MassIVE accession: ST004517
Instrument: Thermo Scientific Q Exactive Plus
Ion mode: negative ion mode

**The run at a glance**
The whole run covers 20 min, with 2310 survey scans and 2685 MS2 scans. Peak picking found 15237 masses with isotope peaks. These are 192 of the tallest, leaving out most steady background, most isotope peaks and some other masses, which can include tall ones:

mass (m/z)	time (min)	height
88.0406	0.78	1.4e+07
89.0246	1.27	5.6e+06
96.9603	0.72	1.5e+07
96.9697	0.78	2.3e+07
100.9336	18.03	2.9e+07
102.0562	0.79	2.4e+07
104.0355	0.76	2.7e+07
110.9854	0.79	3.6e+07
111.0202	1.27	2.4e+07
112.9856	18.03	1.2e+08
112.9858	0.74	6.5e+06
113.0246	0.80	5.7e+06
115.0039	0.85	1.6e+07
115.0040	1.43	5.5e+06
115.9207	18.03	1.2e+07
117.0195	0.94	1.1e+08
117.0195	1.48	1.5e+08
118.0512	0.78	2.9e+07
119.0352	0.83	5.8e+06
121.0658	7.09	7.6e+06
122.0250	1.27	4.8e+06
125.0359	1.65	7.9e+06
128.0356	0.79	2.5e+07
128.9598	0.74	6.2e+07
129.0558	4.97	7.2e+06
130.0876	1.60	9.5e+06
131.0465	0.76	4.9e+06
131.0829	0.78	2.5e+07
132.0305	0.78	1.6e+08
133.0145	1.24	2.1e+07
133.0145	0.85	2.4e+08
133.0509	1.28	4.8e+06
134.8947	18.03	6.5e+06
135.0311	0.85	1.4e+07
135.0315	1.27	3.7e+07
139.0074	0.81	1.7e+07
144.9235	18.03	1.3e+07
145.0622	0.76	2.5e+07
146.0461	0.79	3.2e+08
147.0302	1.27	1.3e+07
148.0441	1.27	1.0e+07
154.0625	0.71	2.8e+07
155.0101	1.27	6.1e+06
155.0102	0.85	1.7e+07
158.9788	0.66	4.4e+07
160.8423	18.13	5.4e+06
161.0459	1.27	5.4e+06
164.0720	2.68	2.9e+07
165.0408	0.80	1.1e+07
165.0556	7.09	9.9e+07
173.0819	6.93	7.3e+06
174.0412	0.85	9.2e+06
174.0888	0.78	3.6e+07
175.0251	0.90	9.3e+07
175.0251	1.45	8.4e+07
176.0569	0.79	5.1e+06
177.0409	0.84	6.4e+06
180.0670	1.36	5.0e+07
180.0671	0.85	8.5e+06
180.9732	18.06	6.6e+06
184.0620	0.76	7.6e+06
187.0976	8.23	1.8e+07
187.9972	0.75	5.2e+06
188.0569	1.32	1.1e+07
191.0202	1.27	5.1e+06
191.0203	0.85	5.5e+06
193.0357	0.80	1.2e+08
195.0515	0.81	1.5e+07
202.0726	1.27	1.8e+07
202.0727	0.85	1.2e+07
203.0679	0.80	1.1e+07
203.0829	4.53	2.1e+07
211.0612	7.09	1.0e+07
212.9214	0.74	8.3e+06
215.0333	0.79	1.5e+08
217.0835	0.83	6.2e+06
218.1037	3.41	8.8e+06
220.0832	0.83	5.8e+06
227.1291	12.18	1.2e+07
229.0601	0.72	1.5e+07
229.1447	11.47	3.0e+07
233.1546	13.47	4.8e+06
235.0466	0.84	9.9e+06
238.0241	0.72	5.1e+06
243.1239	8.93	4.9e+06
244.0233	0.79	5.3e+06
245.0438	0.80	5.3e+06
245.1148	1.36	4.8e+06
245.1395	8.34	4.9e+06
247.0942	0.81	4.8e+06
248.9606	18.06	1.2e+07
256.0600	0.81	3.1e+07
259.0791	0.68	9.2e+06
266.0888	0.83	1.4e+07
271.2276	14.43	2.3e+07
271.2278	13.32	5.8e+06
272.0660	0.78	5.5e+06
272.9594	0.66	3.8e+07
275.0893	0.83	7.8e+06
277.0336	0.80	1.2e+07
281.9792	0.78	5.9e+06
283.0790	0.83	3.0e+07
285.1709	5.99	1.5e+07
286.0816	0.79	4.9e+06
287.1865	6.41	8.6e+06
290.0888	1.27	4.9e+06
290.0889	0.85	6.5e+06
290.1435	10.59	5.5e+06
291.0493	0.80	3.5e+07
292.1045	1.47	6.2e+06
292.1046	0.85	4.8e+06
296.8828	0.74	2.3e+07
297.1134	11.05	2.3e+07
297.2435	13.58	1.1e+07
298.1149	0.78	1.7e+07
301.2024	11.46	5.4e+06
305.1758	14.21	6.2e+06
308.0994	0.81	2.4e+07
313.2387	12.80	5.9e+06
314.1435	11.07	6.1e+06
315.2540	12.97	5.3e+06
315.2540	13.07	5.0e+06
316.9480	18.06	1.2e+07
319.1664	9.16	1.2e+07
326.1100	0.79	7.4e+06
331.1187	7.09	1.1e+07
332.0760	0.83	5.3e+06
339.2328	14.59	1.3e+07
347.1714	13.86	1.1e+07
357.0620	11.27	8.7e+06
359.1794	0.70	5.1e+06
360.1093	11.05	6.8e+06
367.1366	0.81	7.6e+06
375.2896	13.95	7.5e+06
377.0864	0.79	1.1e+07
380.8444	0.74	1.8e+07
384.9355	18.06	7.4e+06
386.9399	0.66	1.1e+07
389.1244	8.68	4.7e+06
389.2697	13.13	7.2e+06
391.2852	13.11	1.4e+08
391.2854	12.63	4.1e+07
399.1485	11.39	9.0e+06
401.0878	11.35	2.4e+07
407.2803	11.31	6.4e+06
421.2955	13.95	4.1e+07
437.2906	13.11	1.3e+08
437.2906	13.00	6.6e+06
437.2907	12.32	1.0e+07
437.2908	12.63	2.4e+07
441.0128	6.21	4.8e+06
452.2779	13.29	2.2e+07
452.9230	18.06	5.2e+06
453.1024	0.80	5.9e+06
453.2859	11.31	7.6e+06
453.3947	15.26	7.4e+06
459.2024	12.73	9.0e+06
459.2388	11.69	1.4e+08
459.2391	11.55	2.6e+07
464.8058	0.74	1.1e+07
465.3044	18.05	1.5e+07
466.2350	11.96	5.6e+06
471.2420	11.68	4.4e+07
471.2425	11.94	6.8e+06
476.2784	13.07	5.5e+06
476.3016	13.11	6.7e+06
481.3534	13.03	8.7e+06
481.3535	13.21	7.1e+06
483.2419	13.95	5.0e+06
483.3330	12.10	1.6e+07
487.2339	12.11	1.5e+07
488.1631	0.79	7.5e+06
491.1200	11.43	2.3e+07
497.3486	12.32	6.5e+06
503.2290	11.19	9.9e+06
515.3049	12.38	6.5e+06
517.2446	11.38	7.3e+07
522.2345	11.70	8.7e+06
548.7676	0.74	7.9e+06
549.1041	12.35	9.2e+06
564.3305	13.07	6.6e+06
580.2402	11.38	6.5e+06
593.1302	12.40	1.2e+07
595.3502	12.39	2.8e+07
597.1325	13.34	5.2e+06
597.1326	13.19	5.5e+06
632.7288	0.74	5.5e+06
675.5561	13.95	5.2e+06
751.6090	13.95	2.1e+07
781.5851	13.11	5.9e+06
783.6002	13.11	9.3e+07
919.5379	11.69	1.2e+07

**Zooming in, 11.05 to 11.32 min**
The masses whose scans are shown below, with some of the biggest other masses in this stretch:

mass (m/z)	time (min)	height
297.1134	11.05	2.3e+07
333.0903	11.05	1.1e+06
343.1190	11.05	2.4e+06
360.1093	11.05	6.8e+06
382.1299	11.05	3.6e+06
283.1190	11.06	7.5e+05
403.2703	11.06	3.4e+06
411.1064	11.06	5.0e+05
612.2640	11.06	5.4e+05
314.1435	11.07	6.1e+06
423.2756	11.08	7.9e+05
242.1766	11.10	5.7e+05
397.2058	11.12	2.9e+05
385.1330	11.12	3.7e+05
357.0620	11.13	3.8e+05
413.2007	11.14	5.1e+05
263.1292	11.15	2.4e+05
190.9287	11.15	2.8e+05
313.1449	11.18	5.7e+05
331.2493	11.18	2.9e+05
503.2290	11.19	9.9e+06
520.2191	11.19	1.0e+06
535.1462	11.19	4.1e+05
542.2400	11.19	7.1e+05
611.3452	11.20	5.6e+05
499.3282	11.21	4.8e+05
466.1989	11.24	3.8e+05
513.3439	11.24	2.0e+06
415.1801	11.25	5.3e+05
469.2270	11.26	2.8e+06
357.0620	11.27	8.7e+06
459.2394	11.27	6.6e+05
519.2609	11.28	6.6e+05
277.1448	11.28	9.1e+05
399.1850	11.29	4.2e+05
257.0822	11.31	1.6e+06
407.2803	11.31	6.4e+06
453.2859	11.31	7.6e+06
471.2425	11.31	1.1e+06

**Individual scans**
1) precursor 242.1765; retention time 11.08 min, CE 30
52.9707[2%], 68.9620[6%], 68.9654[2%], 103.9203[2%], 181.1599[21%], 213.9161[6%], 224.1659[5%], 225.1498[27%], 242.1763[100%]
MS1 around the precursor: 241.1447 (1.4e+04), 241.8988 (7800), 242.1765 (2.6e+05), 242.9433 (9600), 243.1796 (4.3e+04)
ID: C13H24NO3-; most likely C13H25NO3 as [M-H]-. No structure assigned. (p = 0.97). Likely class: Fatty Acyls.
Fragment ions:
  181.1599: C12H21O- (loss of CH3NO2)
  224.1659: C13H22NO2- (loss of H2O)
  225.1498: C13H21O3- (loss of NH3)
  242.1763: C13H24NO3- (precursor)
Structure candidates for C13H25NO3 [M-H]-, most likely first:
  13-amino-13-oxotridecanoic acid, NC(=O)CCCCCCCCCCCC(=O)O (in silico) 0.17
  not listed 0.83

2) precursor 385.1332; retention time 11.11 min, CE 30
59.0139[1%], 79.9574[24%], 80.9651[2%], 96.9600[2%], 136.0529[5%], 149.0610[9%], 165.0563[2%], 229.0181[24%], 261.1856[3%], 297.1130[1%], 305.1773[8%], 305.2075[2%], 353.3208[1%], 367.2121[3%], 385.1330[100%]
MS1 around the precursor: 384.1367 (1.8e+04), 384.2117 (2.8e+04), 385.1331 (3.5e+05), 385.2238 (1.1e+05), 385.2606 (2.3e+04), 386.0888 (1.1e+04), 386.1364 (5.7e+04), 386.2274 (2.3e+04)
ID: C18H25O7S-; most likely C18H26O7S as [M-H]-. No structure assigned. (p = 0.98). Likely class: Benzopyrans.
Fragment ions:
  59.0139: C2H3O2-
  80.9651: HO3S-
  96.9600: HO4S-
  136.0529: C8H8O2-•
  149.0610: C9H9O2-
  165.0563: C9H9O3-
  229.0181: C9H9O5S-
  261.1856: C17H25O2-
  297.1130: C18H17O4-
  305.1773: C18H25O4- (loss of SO3)
  385.1330: C18H25O7S- (precursor)
Structure candidates for C18H26O7S [M-H]-, most likely first:
  Cc1c(OS(=O)(=O)O)cc2c(c1C)OC(C)(CCCC(C)C(=O)O)CC2 (in silico) 0.20
  not listed 0.80

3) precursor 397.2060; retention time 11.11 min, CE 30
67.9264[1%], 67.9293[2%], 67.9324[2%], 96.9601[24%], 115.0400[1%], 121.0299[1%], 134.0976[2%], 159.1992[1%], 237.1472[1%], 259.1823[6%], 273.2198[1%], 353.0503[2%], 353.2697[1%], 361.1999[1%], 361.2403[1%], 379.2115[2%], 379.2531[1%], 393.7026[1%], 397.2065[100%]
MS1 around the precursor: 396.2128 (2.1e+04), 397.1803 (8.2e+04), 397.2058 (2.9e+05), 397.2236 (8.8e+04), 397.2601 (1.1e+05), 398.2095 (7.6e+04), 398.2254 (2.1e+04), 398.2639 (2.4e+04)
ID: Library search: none. Formula candidates: C21H33O5S- 0.16. The spectrum may be mixed.

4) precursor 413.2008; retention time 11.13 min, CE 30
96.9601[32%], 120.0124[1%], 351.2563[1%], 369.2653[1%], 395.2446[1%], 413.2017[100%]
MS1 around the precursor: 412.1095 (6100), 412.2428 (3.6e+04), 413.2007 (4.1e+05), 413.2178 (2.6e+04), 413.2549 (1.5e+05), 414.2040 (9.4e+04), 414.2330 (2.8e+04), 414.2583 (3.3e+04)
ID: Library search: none. Formula candidates: C21H33O6S- 0.43.

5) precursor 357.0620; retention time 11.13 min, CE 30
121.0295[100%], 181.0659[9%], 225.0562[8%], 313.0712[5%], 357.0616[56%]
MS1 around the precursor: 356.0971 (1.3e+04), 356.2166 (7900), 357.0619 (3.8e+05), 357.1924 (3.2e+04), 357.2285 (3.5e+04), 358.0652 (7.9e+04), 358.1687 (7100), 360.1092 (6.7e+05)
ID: C18H13O8-; most likely C18H14O8 as [M-H]-. No structure assigned. (p = 0.98).
Fragment ions:
  121.0295: C7H5O2-
  181.0659: C13H9O-
  225.0562: C14H9O3-
  313.0712: C17H13O6- (loss of CO2)
  357.0616: C18H13O8- (precursor)

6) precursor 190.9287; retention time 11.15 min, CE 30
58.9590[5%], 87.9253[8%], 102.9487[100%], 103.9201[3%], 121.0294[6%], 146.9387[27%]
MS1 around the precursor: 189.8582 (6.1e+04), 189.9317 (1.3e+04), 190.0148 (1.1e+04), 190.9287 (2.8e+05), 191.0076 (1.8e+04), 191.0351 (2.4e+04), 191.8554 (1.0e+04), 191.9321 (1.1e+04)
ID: Likely inorganic or metal-containing ion. (p = 0.80)

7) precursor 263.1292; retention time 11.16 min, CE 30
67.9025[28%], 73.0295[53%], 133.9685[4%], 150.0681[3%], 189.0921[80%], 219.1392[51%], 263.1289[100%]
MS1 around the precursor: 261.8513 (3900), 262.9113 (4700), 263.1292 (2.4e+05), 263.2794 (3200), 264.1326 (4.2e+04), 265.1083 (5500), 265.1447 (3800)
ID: Composition C15H19O4-; not identified further. (p = 1.00).
Fragment ions:
  73.0295: C3H5O2-
  189.0921: C12H13O2- (loss of C3H6O2)
  219.1392: C14H19O2- (loss of CO2)
  263.1289: C15H19O4- (precursor)

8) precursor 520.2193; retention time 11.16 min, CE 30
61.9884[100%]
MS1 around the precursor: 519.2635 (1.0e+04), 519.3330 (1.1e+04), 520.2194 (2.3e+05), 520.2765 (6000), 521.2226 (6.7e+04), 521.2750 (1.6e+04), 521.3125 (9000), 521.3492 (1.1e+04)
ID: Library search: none. Formula candidates: C26H34NO10- 0.76.

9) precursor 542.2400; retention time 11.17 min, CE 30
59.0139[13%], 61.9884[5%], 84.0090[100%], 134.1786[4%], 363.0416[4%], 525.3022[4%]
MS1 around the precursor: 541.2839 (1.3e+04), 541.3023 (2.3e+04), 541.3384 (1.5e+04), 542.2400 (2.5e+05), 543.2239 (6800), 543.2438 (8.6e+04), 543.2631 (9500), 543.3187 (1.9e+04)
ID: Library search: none. Formula candidates: C29H36NO9- 0.75. Top candidate: [M-H]- of C29H37NO9. Assuming C29H36NO9-: peaks explained: 84.0090 C3H2NO2-, 59.0139 C2H3O2-.

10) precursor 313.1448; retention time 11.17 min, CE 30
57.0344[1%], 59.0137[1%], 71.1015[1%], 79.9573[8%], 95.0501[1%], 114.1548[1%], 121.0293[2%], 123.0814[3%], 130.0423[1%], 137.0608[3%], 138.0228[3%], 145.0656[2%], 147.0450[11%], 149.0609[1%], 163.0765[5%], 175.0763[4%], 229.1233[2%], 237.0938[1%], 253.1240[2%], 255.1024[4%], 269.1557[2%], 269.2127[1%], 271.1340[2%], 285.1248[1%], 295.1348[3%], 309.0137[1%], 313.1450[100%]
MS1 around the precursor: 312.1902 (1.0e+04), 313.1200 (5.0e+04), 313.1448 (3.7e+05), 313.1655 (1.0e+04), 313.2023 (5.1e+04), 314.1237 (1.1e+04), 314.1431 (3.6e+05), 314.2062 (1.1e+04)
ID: Composition C19H21O4-; not identified further. (p = 0.99).
Fragment ions:
  57.0344: C3H5O-
  59.0137: C2H3O2-
  95.0501: C6H7O-
  121.0293: C7H5O2-
  123.0814: C8H11O-
  130.0423: C9H6O-•
  137.0608: C8H9O2-
  145.0656: C10H9O-
  147.0450: C9H7O2-
  149.0609: C9H9O2-
  163.0765: C10H11O2-
  175.0763: C11H11O2-
  229.1233: C15H17O2- (loss of C4H4O2)
  253.1240: C17H17O2- (loss of C2H4O2)
  255.1024: C16H15O3- (loss of C3H6O)
  269.1557: C18H21O2- (loss of CO2)
  271.1340: C17H19O3- (loss of C2H2O)
  295.1348: C19H19O3- (loss of H2O)
  313.1450: C19H21O4- (precursor)

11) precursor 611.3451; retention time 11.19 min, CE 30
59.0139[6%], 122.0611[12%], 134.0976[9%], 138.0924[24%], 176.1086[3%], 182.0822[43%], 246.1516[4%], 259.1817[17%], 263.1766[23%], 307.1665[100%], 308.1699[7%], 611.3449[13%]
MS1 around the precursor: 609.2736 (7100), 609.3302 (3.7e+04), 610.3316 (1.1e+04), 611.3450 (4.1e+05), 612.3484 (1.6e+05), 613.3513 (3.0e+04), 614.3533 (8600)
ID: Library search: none. Formula candidates: C33H47N4O7- 0.09.

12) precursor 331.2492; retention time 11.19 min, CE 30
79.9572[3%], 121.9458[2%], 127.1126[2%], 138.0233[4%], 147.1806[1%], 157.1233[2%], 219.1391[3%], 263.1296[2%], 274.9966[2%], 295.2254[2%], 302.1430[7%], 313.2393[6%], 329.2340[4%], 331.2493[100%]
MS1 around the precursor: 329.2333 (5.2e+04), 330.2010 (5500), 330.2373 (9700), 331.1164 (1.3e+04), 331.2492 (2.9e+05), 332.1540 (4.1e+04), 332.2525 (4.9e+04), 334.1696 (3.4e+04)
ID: Composition C18H35O5-; not identified further.

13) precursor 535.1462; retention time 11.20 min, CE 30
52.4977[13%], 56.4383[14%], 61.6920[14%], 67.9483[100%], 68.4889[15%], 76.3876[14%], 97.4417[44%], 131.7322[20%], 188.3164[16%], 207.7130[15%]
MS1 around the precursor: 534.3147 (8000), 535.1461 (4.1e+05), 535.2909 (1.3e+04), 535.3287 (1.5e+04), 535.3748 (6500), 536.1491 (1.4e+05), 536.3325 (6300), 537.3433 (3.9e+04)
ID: Tentative composition C25H27O13-. A better scan would help confirm this. Some main peaks are unassigned, so the spectrum may be mixed.

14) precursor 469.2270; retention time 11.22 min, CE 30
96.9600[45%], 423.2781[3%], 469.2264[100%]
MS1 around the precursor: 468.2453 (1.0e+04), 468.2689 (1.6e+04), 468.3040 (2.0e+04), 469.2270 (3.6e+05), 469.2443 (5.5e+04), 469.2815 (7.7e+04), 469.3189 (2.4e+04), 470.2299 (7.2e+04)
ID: C24H37O7S-; most likely C24H38O7S as [M-H]-. No structure assigned. (p = 0.78). Likely class: Steroids and steroid derivatives.
Fragment ions:
  96.9600: HO4S-
  469.2264: C24H37O7S- (precursor)

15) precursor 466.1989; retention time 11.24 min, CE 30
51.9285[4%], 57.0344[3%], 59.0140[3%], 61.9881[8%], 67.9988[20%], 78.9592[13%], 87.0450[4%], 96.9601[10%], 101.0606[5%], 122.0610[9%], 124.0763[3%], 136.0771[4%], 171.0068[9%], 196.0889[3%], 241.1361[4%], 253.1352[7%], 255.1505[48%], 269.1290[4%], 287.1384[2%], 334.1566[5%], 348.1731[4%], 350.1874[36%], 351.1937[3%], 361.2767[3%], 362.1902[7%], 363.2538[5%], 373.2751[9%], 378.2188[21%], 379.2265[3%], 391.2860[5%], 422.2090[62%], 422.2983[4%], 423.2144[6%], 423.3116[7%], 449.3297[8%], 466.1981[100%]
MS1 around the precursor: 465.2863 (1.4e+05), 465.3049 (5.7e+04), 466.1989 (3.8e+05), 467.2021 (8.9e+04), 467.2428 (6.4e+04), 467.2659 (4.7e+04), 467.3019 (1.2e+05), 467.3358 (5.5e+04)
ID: Composition C25H28N3O6-; not identified further. (p = 0.97).
Fragment ions:
  57.0344: C3H5O-
  59.0140: C2H3O2-
  87.0450: C4H7O2-
  101.0606: C5H9O2-
  122.0610: C7H8NO-
  124.0763: C7H10NO-
  136.0771: C8H10NO-
  196.0889: C12H10N3-
  253.1352: C16H17N2O-
  255.1505: C16H19N2O-
  269.1290: C16H17N2O2-
  334.1566: C20H20N3O2-
  350.1874: C21H24N3O2-
  362.1902: C24H26O3-•
  378.2188: C23H28N3O2- (loss of C2O4)
  422.2090: C24H28N3O4- (loss of CO2)
  466.1981: C25H28N3O6- (precursor)

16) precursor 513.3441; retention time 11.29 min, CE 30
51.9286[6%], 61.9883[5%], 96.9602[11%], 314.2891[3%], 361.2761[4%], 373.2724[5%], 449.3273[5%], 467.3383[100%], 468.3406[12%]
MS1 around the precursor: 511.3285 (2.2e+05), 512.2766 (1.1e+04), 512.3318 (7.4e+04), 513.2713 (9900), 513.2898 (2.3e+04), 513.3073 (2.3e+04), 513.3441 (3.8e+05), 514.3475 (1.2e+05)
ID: Composition C28H49O8-; not identified further. (p = 1.00). Likely class: Steroids and steroid derivatives.
Fragment ions:
  449.3273: C27H45O5- (loss of CH2O2 + H2O)
  467.3383: C27H47O6- (loss of CH2O2)

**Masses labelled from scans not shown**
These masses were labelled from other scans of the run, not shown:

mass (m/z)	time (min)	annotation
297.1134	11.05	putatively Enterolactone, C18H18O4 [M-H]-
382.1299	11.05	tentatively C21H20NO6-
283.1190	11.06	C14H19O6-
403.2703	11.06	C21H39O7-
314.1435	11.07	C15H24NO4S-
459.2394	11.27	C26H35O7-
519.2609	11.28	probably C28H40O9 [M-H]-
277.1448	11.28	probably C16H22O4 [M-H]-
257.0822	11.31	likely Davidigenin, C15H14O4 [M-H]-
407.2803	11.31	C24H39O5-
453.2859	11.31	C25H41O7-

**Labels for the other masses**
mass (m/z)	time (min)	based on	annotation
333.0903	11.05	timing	probably [M+Cl]- of the molecule that gives 297.1134 (putatively Enterolactone)
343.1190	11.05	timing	probably [M+HCOO]- of the molecule that gives 297.1134 (putatively Enterolactone)
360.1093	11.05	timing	probably [M+NO3]- of the molecule that gives 297.1134 (putatively Enterolactone)
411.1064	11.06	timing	probably [M+CF3COO]- of the molecule that gives 297.1134 (putatively Enterolactone)
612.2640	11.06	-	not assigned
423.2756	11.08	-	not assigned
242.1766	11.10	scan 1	probably C13H25NO3 [M-H]-
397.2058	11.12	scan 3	not assigned
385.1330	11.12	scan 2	probably C18H26O7S [M-H]-
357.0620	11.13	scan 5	probably C18H14O8 [M-H]-
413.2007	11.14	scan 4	not assigned
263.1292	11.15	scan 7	C15H19O4-
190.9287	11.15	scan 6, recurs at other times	probably an inorganic or metal-containing ion (perhaps background, or a peak's tail)
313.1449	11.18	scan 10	C19H21O4-
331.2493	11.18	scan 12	probably C18H35O5-
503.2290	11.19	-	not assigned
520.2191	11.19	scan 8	not assigned
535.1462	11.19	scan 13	tentatively C25H27O13- (the spectrum may be mixed)
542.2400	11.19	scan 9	not assigned
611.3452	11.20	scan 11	not assigned
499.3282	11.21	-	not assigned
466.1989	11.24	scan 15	C25H28N3O6-
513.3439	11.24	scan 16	C28H49O8-
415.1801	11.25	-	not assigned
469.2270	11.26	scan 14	probably C24H38O7S [M-H]-
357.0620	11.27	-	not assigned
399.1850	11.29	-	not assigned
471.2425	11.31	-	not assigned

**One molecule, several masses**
- At 11.05 min, 5 masses probably come from one molecule, putatively Enterolactone (C18H18O4): 297.1134 [M-H]-, 343.1190 [M+HCOO]-, 333.0903 [M+Cl]-, 360.1093 [M+NO3]- and 411.1064 [M+CF3COO]-.